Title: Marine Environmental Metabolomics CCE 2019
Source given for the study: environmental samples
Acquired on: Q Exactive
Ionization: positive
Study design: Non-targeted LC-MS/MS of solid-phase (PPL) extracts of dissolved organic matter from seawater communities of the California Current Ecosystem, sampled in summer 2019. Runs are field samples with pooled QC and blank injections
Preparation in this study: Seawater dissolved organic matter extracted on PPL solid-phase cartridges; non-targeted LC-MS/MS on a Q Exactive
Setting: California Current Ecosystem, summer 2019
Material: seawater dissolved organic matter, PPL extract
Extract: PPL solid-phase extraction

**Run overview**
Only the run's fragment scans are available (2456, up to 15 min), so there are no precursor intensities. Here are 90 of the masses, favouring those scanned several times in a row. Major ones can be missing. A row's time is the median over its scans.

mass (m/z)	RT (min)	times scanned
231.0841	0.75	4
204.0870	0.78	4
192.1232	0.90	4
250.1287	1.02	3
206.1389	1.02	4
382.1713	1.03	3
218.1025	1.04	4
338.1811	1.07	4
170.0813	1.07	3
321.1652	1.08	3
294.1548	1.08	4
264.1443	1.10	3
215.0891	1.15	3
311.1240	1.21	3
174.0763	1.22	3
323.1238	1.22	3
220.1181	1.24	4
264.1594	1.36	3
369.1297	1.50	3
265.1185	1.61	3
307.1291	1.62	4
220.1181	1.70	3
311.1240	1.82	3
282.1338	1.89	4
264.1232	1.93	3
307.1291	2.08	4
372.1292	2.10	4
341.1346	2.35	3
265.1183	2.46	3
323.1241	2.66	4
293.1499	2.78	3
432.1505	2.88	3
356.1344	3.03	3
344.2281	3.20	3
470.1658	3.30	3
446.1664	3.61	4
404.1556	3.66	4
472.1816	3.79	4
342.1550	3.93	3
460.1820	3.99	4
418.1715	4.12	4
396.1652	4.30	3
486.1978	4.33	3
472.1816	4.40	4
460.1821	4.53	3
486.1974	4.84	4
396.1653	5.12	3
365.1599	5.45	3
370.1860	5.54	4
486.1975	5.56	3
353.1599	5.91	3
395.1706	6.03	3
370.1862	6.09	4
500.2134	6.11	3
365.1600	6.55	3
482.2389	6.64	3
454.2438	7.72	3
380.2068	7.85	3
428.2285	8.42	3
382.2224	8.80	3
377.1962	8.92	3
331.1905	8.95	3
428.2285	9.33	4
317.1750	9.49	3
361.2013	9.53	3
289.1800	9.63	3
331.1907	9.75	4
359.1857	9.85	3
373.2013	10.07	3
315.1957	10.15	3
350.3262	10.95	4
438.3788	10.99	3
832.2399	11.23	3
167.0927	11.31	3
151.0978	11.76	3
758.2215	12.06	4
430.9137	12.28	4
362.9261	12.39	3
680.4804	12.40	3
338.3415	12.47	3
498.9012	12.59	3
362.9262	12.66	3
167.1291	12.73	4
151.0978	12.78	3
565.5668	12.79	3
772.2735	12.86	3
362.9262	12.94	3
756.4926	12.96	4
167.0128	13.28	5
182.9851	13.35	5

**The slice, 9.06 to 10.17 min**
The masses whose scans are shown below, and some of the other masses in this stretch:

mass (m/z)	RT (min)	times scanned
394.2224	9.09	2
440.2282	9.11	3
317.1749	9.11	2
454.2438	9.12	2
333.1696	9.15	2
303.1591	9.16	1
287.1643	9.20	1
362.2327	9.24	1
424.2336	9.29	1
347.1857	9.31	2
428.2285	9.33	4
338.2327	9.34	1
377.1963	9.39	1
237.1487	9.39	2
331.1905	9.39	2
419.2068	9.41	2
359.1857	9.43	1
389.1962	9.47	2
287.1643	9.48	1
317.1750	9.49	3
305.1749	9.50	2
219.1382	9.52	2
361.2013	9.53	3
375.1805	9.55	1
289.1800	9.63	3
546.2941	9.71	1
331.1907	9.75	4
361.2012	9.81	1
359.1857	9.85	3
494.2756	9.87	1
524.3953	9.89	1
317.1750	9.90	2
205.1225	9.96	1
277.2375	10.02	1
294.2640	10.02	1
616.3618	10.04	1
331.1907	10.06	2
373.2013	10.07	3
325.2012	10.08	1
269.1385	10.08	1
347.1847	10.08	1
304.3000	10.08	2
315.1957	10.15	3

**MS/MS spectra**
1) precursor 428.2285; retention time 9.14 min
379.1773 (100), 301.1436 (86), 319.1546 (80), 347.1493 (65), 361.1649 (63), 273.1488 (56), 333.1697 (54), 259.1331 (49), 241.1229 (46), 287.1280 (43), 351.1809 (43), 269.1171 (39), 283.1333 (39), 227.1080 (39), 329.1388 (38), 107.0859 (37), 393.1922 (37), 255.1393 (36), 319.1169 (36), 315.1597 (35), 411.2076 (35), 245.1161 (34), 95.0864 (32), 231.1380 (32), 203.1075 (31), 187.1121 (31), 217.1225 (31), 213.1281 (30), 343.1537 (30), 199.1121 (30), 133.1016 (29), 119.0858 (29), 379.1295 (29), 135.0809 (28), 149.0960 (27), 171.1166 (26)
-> Likely formula C21H30O8 ([M+NH4]+, ion C21H34NO8+).
Peak assignments: 95.0864: C7H11+ | 107.0859: C8H11+ | 119.0858: C9H11+ | 133.1016: C10H13+ | 135.0809: C9H11O+ | 149.0960: C10H13O+ | 171.1166: C13H15+ | 187.1121: C13H15O+ | 199.1121: C14H15O+ | 203.1075: C13H15O2+ | 213.1281: C15H17O+ | 217.1225: C14H17O2+ | 227.1080: C15H15O2+ | 231.1380: C15H19O2+ | 283.1333: C18H19O3+ | 301.1436: C18H21O4+ | 315.1597: C19H23O4+ | 319.1546: C18H23O5+ | 329.1388: C19H21O5+ | 333.1697: C19H25O5+ | 347.1493: C19H23O6+ | 351.1809: C19H27O6+ (C2H7NO2 lost) | 361.1649: C20H25O6+ | 379.1773: C20H27O7+ | 393.1922: C21H29O7+ (H2O + NH3 lost)

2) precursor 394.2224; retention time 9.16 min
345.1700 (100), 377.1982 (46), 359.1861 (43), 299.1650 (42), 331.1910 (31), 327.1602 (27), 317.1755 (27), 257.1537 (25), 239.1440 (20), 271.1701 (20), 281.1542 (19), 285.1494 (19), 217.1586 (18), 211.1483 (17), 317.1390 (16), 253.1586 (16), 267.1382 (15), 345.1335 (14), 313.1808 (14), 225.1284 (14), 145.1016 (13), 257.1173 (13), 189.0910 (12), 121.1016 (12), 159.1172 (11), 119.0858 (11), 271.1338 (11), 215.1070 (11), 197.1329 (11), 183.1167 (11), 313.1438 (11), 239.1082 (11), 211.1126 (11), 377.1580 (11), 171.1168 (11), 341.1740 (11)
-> Likely formula C21H28O6 ([M+NH4]+, ion C21H32NO6+).
Peak assignments: 119.0858: C9H11+ | 121.1016: C9H13+ | 145.1016: C11H13+ | 159.1172: C12H15+ | 171.1168: C13H15+ | 183.1167: C14H15+ | 189.0910: C12H13O2+ | 197.1329: C15H17+ | 211.1126: C15H15O+ | 211.1483: C16H19+ | 215.1070: C14H15O2+ | 217.1586: C15H21O+ | 253.1586: C18H21O+ | 257.1537: C17H21O2+ | 267.1382: C18H19O2+ | 271.1701: C18H23O2+ | 281.1542: C19H21O2+ | 285.1494: C18H21O3+ | 299.1650: C19H23O3+ | 313.1438: C19H21O4+ | 313.1808: C20H25O3+ | 317.1390: C18H21O5+ | 317.1755: C19H25O4+ (C2H7NO2 lost) | 327.1602: C20H23O4+ | 331.1910: C20H27O4+ (CH5NO2 lost) | 345.1700: C20H25O5+ | 359.1861: C21H27O5+ (H2O + NH3 lost) | 377.1982: C21H29O6+ (NH3 lost)

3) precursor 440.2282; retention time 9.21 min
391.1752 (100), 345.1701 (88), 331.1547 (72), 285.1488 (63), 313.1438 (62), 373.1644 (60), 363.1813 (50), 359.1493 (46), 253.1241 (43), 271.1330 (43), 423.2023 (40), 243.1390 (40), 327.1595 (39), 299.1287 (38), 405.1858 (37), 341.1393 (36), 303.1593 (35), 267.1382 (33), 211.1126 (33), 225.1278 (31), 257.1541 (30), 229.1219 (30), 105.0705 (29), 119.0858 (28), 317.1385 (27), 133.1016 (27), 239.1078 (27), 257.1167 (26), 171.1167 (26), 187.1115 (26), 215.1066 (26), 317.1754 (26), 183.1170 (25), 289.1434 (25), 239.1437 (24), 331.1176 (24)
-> Likely formula C22H30O8 ([M+NH4]+, ion C22H34NO8+).
Peak assignments: 105.0705: C8H9+ | 119.0858: C9H11+ | 133.1016: C10H13+ | 171.1167: C13H15+ | 183.1170: C14H15+ | 187.1115: C13H15O+ | 211.1126: C15H15O+ | 215.1066: C14H15O2+ | 225.1278: C16H17O+ | 239.1078: C16H15O2+ | 239.1437: C17H19O+ | 243.1390: C16H19O2+ | 257.1541: C17H21O2+ | 289.1434: C17H21O4+ | 303.1593: C18H23O4+ | 313.1438: C19H21O4+ | 317.1754: C19H25O4+ | 327.1595: C20H23O4+ | 331.1547: C19H23O5+ | 341.1393: C20H21O5+ | 345.1701: C20H25O5+ | 359.1493: C20H23O6+ | 363.1813: C20H27O6+ (C2H7NO2 lost) | 373.1644: C21H25O6+ | 391.1752: C21H27O7+ | 423.2023: C22H31O8+ (NH3 lost)

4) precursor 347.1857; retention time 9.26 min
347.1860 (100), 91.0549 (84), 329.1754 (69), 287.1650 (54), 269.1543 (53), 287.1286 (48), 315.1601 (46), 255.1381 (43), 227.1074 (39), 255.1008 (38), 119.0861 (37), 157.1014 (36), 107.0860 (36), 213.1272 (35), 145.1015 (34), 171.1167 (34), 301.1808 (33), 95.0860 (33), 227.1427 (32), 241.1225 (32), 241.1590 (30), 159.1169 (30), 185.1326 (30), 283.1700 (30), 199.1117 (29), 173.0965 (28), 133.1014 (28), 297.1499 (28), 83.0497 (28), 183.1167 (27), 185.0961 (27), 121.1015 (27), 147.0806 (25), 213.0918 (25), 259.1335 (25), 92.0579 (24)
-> Ion formula C20H27O5+; adduct and structure open.
Peak assignments: 83.0497: C5H7O+ | 91.0549: C7H7+ | 95.0860: C7H11+ | 107.0860: C8H11+ | 119.0861: C9H11+ | 121.1015: C9H13+ | 133.1014: C10H13+ | 145.1015: C11H13+ | 147.0806: C10H11O+ | 157.1014: C12H13+ | 159.1169: C12H15+ | 171.1167: C13H15+ | 183.1167: C14H15+ | 185.0961: C13H13O+ | 185.1326: C14H17+ | 199.1117: C14H15O+ | 213.0918: C14H13O2+ | 213.1272: C15H17O+ | 227.1074: C15H15O2+ | 241.1225: C16H17O2+ | 241.1590: C17H21O+ | 255.1381: C17H19O2+ (C3H8O3 lost) | 259.1335: C16H19O3+ (C4H8O2 lost) | 269.1543: C18H21O2+ (C2H6O3 lost) | 283.1700: C19H23O2+ (CH2O2 + H2O lost) | 287.1286: C17H19O4+ (C3H8O lost) | 287.1650: C18H23O3+ (C2H4O2 lost) | 297.1499: C19H21O3+ | 301.1808: C19H25O3+ (CH2O2 lost) | 315.1601: C19H23O4+ (CH4O lost) | 329.1754: C20H25O4+ (H2O lost) | 347.1860: C20H27O5+ precursor

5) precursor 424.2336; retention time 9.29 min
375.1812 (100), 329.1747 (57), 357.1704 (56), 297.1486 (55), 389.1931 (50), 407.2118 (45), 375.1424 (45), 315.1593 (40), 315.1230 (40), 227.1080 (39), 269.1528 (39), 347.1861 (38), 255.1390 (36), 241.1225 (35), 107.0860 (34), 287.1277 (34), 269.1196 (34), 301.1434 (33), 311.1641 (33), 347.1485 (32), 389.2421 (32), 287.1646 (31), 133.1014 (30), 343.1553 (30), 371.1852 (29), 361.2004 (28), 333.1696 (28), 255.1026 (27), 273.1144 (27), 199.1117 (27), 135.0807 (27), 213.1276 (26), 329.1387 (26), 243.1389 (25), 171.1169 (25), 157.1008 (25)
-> Likely formula C22H30O7 ([M+NH4]+, ion C22H34NO7+).
Peak assignments: 107.0860: C8H11+ | 133.1014: C10H13+ | 135.0807: C9H11O+ | 171.1169: C13H15+ | 199.1117: C14H15O+ | 213.1276: C15H17O+ | 227.1080: C15H15O2+ | 243.1389: C16H19O2+ | 287.1646: C18H23O3+ | 297.1486: C19H21O3+ | 311.1641: C20H23O3+ | 315.1593: C19H23O4+ | 329.1387: C19H21O5+ | 329.1747: C20H25O4+ | 333.1696: C19H25O5+ (C3H9NO2 lost) | 343.1553: C20H23O5+ | 347.1861: C20H27O5+ (C2H7NO2 lost) | 357.1704: C21H25O5+ | 371.1852: C22H27O5+ (2 H2O + NH3 lost) | 375.1812: C21H27O6+

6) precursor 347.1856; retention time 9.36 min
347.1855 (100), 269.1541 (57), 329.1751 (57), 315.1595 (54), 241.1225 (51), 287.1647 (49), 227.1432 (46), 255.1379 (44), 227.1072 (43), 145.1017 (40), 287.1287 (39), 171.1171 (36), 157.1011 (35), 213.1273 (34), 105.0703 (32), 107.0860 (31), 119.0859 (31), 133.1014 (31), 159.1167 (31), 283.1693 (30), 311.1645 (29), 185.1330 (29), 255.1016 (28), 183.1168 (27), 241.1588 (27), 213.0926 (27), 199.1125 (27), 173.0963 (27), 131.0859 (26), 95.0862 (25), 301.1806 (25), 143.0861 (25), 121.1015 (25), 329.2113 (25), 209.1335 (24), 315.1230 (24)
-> Ion formula C20H27O5+; adduct and structure open.
Peak assignments: 95.0862: C7H11+ | 105.0703: C8H9+ | 107.0860: C8H11+ | 119.0859: C9H11+ | 121.1015: C9H13+ | 131.0859: C10H11+ | 133.1014: C10H13+ | 143.0861: C11H11+ | 145.1017: C11H13+ | 157.1011: C12H13+ | 159.1167: C12H15+ | 171.1171: C13H15+ | 183.1168: C14H15+ | 185.1330: C14H17+ | 199.1125: C14H15O+ | 209.1335: C16H17+ | 213.0926: C14H13O2+ | 213.1273: C15H17O+ | 227.1072: C15H15O2+ | 227.1432: C16H19O+ | 241.1225: C16H17O2+ | 241.1588: C17H21O+ | 255.1379: C17H19O2+ (C3H8O3 lost) | 269.1541: C18H21O2+ (C2H6O3 lost) | 283.1693: C19H23O2+ (CH2O2 + H2O lost) | 287.1287: C17H19O4+ (C3H8O lost) | 287.1647: C18H23O3+ (C2H4O2 lost) | 301.1806: C19H25O3+ (CH2O2 lost) | 311.1645: C20H23O3+ (2 H2O lost) | 315.1595: C19H23O4+ (CH4O lost) | 329.1751: C20H25O4+ (H2O lost) | 347.1855: C20H27O5+ precursor

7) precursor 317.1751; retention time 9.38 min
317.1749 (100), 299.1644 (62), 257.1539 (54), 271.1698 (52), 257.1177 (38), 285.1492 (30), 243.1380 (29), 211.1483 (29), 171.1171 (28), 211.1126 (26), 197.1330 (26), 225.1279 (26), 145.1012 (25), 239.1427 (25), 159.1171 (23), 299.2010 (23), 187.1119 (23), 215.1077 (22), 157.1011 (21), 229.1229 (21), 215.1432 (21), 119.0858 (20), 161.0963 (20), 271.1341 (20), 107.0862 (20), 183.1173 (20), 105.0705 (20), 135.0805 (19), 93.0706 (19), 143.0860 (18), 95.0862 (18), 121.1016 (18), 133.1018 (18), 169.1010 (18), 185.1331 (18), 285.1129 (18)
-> Ion formula C19H25O4+; adduct and structure open.
Peak assignments: 93.0706: C7H9+ | 95.0862: C7H11+ | 105.0705: C8H9+ | 107.0862: C8H11+ | 119.0858: C9H11+ | 121.1016: C9H13+ | 133.1018: C10H13+ | 135.0805: C9H11O+ | 143.0860: C11H11+ | 145.1012: C11H13+ | 157.1011: C12H13+ | 159.1171: C12H15+ | 161.0963: C11H13O+ | 169.1010: C13H13+ | 171.1171: C13H15+ | 183.1173: C14H15+ | 185.1331: C14H17+ | 187.1119: C13H15O+ | 197.1330: C15H17+ | 211.1126: C15H15O+ | 211.1483: C16H19+ | 215.1077: C14H15O2+ | 215.1432: C15H19O+ | 225.1279: C16H17O+ (C3H8O3 lost) | 229.1229: C15H17O2+ (C4H8O2 lost) | 243.1380: C16H19O2+ (C3H6O2 lost) | 257.1177: C16H17O3+ (C3H8O lost) | 257.1539: C17H21O2+ (C2H4O2 lost) | 271.1341: C17H19O3+ (C2H6O lost) | 271.1698: C18H23O2+ (CH2O2 lost) | 285.1492: C18H21O3+ (CH4O lost) | 299.1644: C19H23O3+ (H2O lost) | 317.1749: C19H25O4+ precursor

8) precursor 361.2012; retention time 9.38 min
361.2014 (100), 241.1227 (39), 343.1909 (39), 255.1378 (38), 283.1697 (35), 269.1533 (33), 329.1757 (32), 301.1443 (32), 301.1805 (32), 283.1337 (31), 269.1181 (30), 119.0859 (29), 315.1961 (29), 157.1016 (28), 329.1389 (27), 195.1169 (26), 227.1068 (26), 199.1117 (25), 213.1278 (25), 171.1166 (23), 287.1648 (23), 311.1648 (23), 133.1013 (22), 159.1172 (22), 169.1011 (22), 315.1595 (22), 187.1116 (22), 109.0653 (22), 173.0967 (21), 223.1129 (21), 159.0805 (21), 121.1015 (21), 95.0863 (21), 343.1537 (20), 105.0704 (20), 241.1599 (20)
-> Ion formula C21H29O5+; adduct and structure open.
Peak assignments: 95.0863: C7H11+ | 105.0704: C8H9+ | 109.0653: C7H9O+ | 119.0859: C9H11+ | 121.1015: C9H13+ | 133.1013: C10H13+ | 157.1016: C12H13+ | 159.0805: C11H11O+ | 159.1172: C12H15+ | 169.1011: C13H13+ | 171.1166: C13H15+ | 187.1116: C13H15O+ | 195.1169: C15H15+ | 199.1117: C14H15O+ | 213.1278: C15H17O+ | 227.1068: C15H15O2+ | 241.1227: C16H17O2+ | 241.1599: C17H21O+ | 283.1337: C18H19O3+ | 283.1697: C19H23O2+ (C2H6O3 lost) | 287.1648: C18H23O3+ (C3H6O2 lost) | 301.1443: C18H21O4+ (C3H8O lost) | 301.1805: C19H25O3+ (C2H4O2 lost) | 311.1648: C20H23O3+ | 315.1595: C19H23O4+ (C2H6O lost) | 315.1961: C20H27O3+ (CH2O2 lost) | 329.1757: C20H25O4+ (CH4O lost) | 343.1909: C21H27O4+ (H2O lost) | 361.2014: C21H29O5+ precursor

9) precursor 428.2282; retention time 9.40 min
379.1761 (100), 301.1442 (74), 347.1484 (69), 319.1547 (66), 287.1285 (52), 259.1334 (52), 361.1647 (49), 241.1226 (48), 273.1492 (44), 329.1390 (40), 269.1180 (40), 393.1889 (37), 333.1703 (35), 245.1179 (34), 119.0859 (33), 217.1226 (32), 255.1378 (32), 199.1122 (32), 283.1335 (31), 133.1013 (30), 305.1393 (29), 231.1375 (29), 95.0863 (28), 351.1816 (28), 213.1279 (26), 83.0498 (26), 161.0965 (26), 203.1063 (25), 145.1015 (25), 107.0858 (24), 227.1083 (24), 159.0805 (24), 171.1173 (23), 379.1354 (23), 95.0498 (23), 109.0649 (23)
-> Likely formula C21H30O8 ([M+NH4]+, ion C21H34NO8+).
Peak assignments: 83.0498: C5H7O+ | 95.0498: C6H7O+ | 95.0863: C7H11+ | 107.0858: C8H11+ | 109.0649: C7H9O+ | 119.0859: C9H11+ | 133.1013: C10H13+ | 145.1015: C11H13+ | 159.0805: C11H11O+ | 161.0965: C11H13O+ | 171.1173: C13H15+ | 199.1122: C14H15O+ | 213.1279: C15H17O+ | 217.1226: C14H17O2+ | 227.1083: C15H15O2+ | 283.1335: C18H19O3+ | 301.1442: C18H21O4+ | 319.1547: C18H23O5+ | 329.1390: C19H21O5+ | 333.1703: C19H25O5+ | 351.1816: C19H27O6+ (C2H7NO2 lost) | 361.1647: C20H25O6+ | 379.1761: C20H27O7+

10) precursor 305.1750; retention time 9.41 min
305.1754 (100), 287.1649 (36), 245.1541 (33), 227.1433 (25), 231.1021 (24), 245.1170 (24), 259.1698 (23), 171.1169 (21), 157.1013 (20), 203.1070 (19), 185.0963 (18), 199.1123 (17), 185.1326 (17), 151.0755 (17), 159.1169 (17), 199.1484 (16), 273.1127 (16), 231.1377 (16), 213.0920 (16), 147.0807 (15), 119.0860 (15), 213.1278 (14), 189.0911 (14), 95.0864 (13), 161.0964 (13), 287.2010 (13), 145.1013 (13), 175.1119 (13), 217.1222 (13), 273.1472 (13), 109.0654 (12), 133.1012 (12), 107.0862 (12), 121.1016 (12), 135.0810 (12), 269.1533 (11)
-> Ion formula C18H25O4+; adduct and structure open.
Peak assignments: 95.0864: C7H11+ | 107.0862: C8H11+ | 109.0654: C7H9O+ | 119.0860: C9H11+ | 121.1016: C9H13+ | 133.1012: C10H13+ | 135.0810: C9H11O+ | 145.1013: C11H13+ | 147.0807: C10H11O+ | 151.0755: C9H11O2+ | 157.1013: C12H13+ | 159.1169: C12H15+ | 161.0964: C11H13O+ | 171.1169: C13H15+ | 175.1119: C12H15O+ | 185.0963: C13H13O+ | 185.1326: C14H17+ | 189.0911: C12H13O2+ | 199.1123: C14H15O+ | 199.1484: C15H19+ | 203.1070: C13H15O2+ | 213.1278: C15H17O+ (C3H8O3 lost) | 217.1222: C14H17O2+ (C4H8O2 lost) | 227.1433: C16H19O+ (C2H6O3 lost) | 231.1021: C14H15O3+ (C4H10O lost) | 245.1541: C16H21O2+ (C2H4O2 lost) | 259.1698: C17H23O2+ (CH2O2 lost) | 287.1649: C18H23O3+ (H2O lost) | 305.1754: C18H25O4+ precursor

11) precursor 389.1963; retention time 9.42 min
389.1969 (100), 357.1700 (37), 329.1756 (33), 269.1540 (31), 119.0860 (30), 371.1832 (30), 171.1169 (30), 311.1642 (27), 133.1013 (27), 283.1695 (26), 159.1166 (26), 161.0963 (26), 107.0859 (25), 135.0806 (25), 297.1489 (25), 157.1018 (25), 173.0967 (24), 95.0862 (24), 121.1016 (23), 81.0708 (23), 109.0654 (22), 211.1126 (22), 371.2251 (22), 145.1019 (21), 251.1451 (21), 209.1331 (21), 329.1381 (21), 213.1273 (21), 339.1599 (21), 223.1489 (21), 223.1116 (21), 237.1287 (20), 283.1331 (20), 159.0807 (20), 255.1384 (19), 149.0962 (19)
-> Ion formula C22H29O6+; adduct and structure open.
Peak assignments: 81.0708: C6H9+ | 95.0862: C7H11+ | 107.0859: C8H11+ | 109.0654: C7H9O+ | 119.0860: C9H11+ | 121.1016: C9H13+ | 133.1013: C10H13+ | 135.0806: C9H11O+ | 145.1019: C11H13+ | 149.0962: C10H13O+ | 157.1018: C12H13+ | 159.0807: C11H11O+ | 159.1166: C12H15+ | 161.0963: C11H13O+ | 171.1169: C13H15+ | 209.1331: C16H17+ | 211.1126: C15H15O+ | 213.1273: C15H17O+ | 223.1116: C16H15O+ | 223.1489: C17H19+ | 237.1287: C17H17O+ | 255.1384: C17H19O2+ | 269.1540: C18H21O2+ | 283.1331: C18H19O3+ | 283.1695: C19H23O2+ | 297.1489: C19H21O3+ (C3H8O3 lost) | 311.1642: C20H23O3+ (C2H6O3 lost) | 329.1756: C20H25O4+ (C2H4O2 lost) | 339.1599: C21H23O4+ | 357.1700: C21H25O5+ (CH4O lost) | 389.1969: C22H29O6+ precursor

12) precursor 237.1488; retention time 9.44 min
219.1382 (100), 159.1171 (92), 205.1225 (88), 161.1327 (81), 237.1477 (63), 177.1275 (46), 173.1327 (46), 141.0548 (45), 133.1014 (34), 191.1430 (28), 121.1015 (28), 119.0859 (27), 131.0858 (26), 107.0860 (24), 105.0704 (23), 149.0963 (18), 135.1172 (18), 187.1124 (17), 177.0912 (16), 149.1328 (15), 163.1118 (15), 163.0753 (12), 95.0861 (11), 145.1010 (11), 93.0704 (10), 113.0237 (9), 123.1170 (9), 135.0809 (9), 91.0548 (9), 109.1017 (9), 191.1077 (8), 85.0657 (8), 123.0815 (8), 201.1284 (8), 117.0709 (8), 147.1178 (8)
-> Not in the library, but it fragments like Damsin (C=C1C(=O)OC2C1CCC(C)C1CCC(=O)C12C) offset by -12.0000 = -C. Formula C14H20O3, [M+H]+. The scaffold is a hypothesis.
Peak assignments: 85.0657: C5H9O+ | 91.0548: C7H7+ | 93.0704: C7H9+ | 95.0861: C7H11+ | 105.0704: C8H9+ | 107.0860: C8H11+ | 109.1017: C8H13+ | 117.0709: C9H9+ | 119.0859: C9H11+ | 121.1015: C9H13+ | 123.0815: C8H11O+ | 131.0858: C10H11+ | 133.1014: C10H13+ | 135.0809: C9H11O+ | 135.1172: C10H15+ | 145.1010: C11H13+ (C3H8O3 lost) | 147.1178: C11H15+ (C3H6O3 lost) | 149.0963: C10H13O+ (C4H8O2 lost) | 149.1328: C11H17+ (C3H4O3 lost) | 159.1171: C12H15+ (C2H6O3 lost) | 161.1327: C12H17+ (C2H4O3 lost) | 163.0753: C10H11O2+ (C4H10O lost) | 163.1118: C11H15O+ (C3H6O2 lost) | 173.1327: C13H17+ (CH2O2 + H2O lost) | 177.0912: C11H13O2+ (C3H8O lost) | 177.1275: C12H17O+ (C2H4O2 lost) | 187.1124: C13H15O+ | 191.1077: C12H15O2+ (C2H6O lost) | 191.1430: C13H19O+ (CH2O2 lost) | 201.1284: C14H17O+ (2 H2O lost) | 219.1382: C14H19O2+ (H2O lost) | 237.1477: C14H21O3+ precursor

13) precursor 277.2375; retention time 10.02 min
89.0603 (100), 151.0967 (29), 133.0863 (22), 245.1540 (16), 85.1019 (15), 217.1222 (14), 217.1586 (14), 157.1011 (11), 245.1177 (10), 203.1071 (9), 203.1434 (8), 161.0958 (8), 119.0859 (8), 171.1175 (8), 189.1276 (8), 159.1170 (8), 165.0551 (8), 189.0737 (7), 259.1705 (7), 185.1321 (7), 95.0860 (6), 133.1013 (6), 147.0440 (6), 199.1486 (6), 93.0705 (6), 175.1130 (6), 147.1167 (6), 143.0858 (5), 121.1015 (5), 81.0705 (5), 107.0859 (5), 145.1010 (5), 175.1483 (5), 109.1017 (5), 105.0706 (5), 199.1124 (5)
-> Tentatively 2-[2-(2-nonoxyethoxy)ethoxy]ethanol, CCCCCCCCCOCCOCCOCCO or a related isomer (C15H32O4, [M+H]+).
Peak assignments: 81.0705: C6H9+ | 85.1019: C6H13+ | 93.0705: C7H9+ | 95.0860: C7H11+ | 105.0706: C8H9+ | 107.0859: C8H11+ | 109.1017: C8H13+ | 119.0859: C9H11+ | 121.1015: C9H13+ | 133.1013: C10H13+ | 147.1167: C11H15+ | 151.0967: C6H15O4+ | 175.1483: C13H19+
Chance of each structure for C15H32O4 [M+H]+: 2-[2-(2-nonoxyethoxy)ethoxy]ethanol, CCCCCCCCCOCCOCCOCCO: 25% | not listed: 75%

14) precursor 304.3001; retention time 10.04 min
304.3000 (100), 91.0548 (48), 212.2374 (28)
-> Benzododecinium, CCCCCCCCCCCC[N+](C)(C)Cc1ccccc1 or a close isomer (C21H38N, [M]+). Likely class: Benzene and substituted derivatives.
Peak assignments: 91.0548: C7H7+ | 212.2374: C14H30N+ (C7H8 lost) | 304.3000: C21H38N+ precursor

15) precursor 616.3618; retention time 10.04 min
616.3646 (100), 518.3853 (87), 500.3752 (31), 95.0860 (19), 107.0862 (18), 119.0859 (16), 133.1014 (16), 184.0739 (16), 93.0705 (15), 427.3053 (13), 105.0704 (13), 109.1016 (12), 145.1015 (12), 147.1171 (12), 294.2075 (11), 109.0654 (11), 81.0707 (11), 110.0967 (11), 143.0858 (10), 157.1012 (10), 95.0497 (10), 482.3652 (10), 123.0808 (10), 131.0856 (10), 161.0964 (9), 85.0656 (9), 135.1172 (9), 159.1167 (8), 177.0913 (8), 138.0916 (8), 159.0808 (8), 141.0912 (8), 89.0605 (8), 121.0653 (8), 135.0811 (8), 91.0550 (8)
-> Best ion formula, uncertain: C31H55NO9P+. Another ion of the same compound would help confirm this.
Peak assignments: 81.0707: C6H9+ | 85.0656: C5H9O+ | 91.0550: C7H7+ | 93.0705: C7H9+ | 95.0497: C6H7O+ | 95.0860: C7H11+ | 105.0704: C8H9+ | 107.0862: C8H11+ | 109.0654: C7H9O+ | 109.1016: C8H13+ | 110.0967: C7H12N+ | 119.0859: C9H11+ | 121.0653: C8H9O+ | 123.0808: C8H11O+ | 131.0856: C10H11+ | 133.1014: C10H13+ | 135.0811: C9H11O+ | 135.1172: C10H15+ | 138.0916: C8H12NO+ | 141.0912: C8H13O2+ | 143.0858: C11H11+ | 145.1015: C11H13+ | 147.1171: C11H15+ | 157.1012: C12H13+ | 159.0808: C11H11O+ | 159.1167: C12H15+ | 161.0964: C11H13O+ | 177.0913: C11H13O2+ | 184.0739: C5H15NO4P+ | 294.2075: C17H28NO3+ | 427.3053: C24H43O6+ | 518.3853: C31H52NO5+ (H3PO4 lost) | 616.3646: C31H55NO9P+ precursor

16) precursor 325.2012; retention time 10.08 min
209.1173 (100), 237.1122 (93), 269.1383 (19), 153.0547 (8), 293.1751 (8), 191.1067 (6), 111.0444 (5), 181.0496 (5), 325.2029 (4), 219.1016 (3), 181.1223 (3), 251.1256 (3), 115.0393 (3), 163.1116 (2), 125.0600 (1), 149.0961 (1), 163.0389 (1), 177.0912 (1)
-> Likely formula C18H28O5 ([M+H]+, ion C18H29O5+).
Peak assignments: 111.0444: C6H7O2+ | 153.0547: C8H9O3+ | 181.0496: C9H9O4+ | 191.1067: C12H15O2+ | 209.1173: C12H17O3+ | 237.1122: C13H17O4+ (C5H12O lost) | 269.1383: C14H21O5+ (C4H8 lost) | 293.1751: C17H25O4+ (CH4O lost) | 325.2029: C18H29O5+ precursor

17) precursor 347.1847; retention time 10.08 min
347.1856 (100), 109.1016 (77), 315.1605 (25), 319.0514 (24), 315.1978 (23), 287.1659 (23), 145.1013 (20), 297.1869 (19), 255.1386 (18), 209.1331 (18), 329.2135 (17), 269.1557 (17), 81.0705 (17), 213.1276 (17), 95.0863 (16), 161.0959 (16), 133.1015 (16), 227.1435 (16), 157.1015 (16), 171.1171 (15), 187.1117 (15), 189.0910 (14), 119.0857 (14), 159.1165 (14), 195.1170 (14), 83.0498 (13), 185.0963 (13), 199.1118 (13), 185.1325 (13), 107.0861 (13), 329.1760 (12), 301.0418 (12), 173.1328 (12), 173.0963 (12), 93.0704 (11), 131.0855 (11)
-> Ion formula C20H27O5+; adduct and structure open. A better scan would help confirm this.
Peak assignments: 81.0705: C6H9+ | 83.0498: C5H7O+ | 93.0704: C7H9+ | 95.0863: C7H11+ | 107.0861: C8H11+ | 109.1016: C8H13+ | 119.0857: C9H11+ | 131.0855: C10H11+ | 133.1015: C10H13+ | 145.1013: C11H13+ | 157.1015: C12H13+ | 159.1165: C12H15+ | 161.0959: C11H13O+ | 171.1171: C13H15+ | 173.1328: C13H17+ | 185.0963: C13H13O+ | 185.1325: C14H17+ | 187.1117: C13H15O+ | 189.0910: C12H13O2+ | 195.1170: C15H15+ | 199.1118: C14H15O+ | 209.1331: C16H17+ | 213.1276: C15H17O+ | 227.1435: C16H19O+ | 255.1386: C17H19O2+ (C3H8O3 lost) | 269.1557: C18H21O2+ (C2H6O3 lost) | 287.1659: C18H23O3+ (C2H4O2 lost) | 315.1605: C19H23O4+ (CH4O lost) | 329.1760: C20H25O4+ (H2O lost) | 347.1856: C20H27O5+ precursor

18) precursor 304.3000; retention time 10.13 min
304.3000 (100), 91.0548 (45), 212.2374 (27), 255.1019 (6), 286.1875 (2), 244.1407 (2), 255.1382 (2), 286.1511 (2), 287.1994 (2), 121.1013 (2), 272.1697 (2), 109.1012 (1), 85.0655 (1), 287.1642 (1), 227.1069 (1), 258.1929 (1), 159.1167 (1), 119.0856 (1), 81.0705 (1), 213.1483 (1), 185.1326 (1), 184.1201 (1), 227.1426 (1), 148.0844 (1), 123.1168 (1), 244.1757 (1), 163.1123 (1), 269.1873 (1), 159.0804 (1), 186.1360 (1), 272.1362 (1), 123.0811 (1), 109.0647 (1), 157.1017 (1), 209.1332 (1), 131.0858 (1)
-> Ion formula C21H38N+; adduct and structure open. Likely class: Benzene and substituted derivatives. A better scan would help confirm this.
Peak assignments: 91.0548: C7H7+ | 212.2374: C14H30N+ (C7H8 lost) | 304.3000: C21H38N+ precursor

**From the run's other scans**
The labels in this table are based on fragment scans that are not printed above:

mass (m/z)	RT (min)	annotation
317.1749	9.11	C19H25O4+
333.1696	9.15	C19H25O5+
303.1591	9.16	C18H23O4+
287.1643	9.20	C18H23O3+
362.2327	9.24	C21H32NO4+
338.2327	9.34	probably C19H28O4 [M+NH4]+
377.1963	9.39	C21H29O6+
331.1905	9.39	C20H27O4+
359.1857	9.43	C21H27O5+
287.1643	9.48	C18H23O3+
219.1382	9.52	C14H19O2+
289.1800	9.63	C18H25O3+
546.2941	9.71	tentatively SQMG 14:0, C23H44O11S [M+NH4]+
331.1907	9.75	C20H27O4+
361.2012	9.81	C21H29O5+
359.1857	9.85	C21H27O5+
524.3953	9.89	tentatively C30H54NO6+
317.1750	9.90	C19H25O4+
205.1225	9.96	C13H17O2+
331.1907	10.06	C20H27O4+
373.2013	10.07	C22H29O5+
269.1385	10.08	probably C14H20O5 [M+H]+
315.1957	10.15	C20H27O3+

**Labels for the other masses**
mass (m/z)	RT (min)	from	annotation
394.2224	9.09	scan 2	probably C21H28O6 [M+NH4]+
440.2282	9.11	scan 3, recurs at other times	probably C22H30O8 [M+NH4]+ (perhaps background, or a peak's tail)
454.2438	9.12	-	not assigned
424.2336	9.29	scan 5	probably C22H30O7 [M+NH4]+
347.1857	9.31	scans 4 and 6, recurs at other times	C20H27O5+ (perhaps background, or a peak's tail)
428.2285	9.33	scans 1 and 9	probably C21H30O8 [M+NH4]+
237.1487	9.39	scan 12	probably C14H20O3 [M+H]+
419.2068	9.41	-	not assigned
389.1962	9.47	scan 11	C22H29O6+
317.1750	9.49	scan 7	C19H25O4+
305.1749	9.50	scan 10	C18H25O4+
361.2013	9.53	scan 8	C21H29O5+
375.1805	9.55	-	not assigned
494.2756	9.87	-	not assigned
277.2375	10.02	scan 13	tentatively 2-[2-(2-nonoxyethoxy)ethoxy]ethanol or an isomer, C15H32O4 [M+H]+, usually a lab contaminant
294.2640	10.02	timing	probably [M+NH4]+ of the molecule that gives 277.2375 (tentatively 2-[2-(2-nonoxyethoxy)ethoxy]ethanol or an isomer), usually a lab contaminant
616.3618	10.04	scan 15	tentatively C31H55NO9P+
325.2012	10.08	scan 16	probably C18H28O5 [M+H]+
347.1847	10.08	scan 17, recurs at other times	probably C20H27O5+ (perhaps background, or a peak's tail)
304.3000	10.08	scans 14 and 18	Benzododecinium or an isomer, C21H38N [M]+, usually a lab contaminant

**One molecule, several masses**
- At 10.02 min, 2 masses probably come from one molecule, tentatively 2-[2-(2-nonoxyethoxy)ethoxy]ethanol or an isomer (C15H32O4), usually a lab contaminant: 277.2375 [M+H]+ and 294.2640 [M+NH4]+.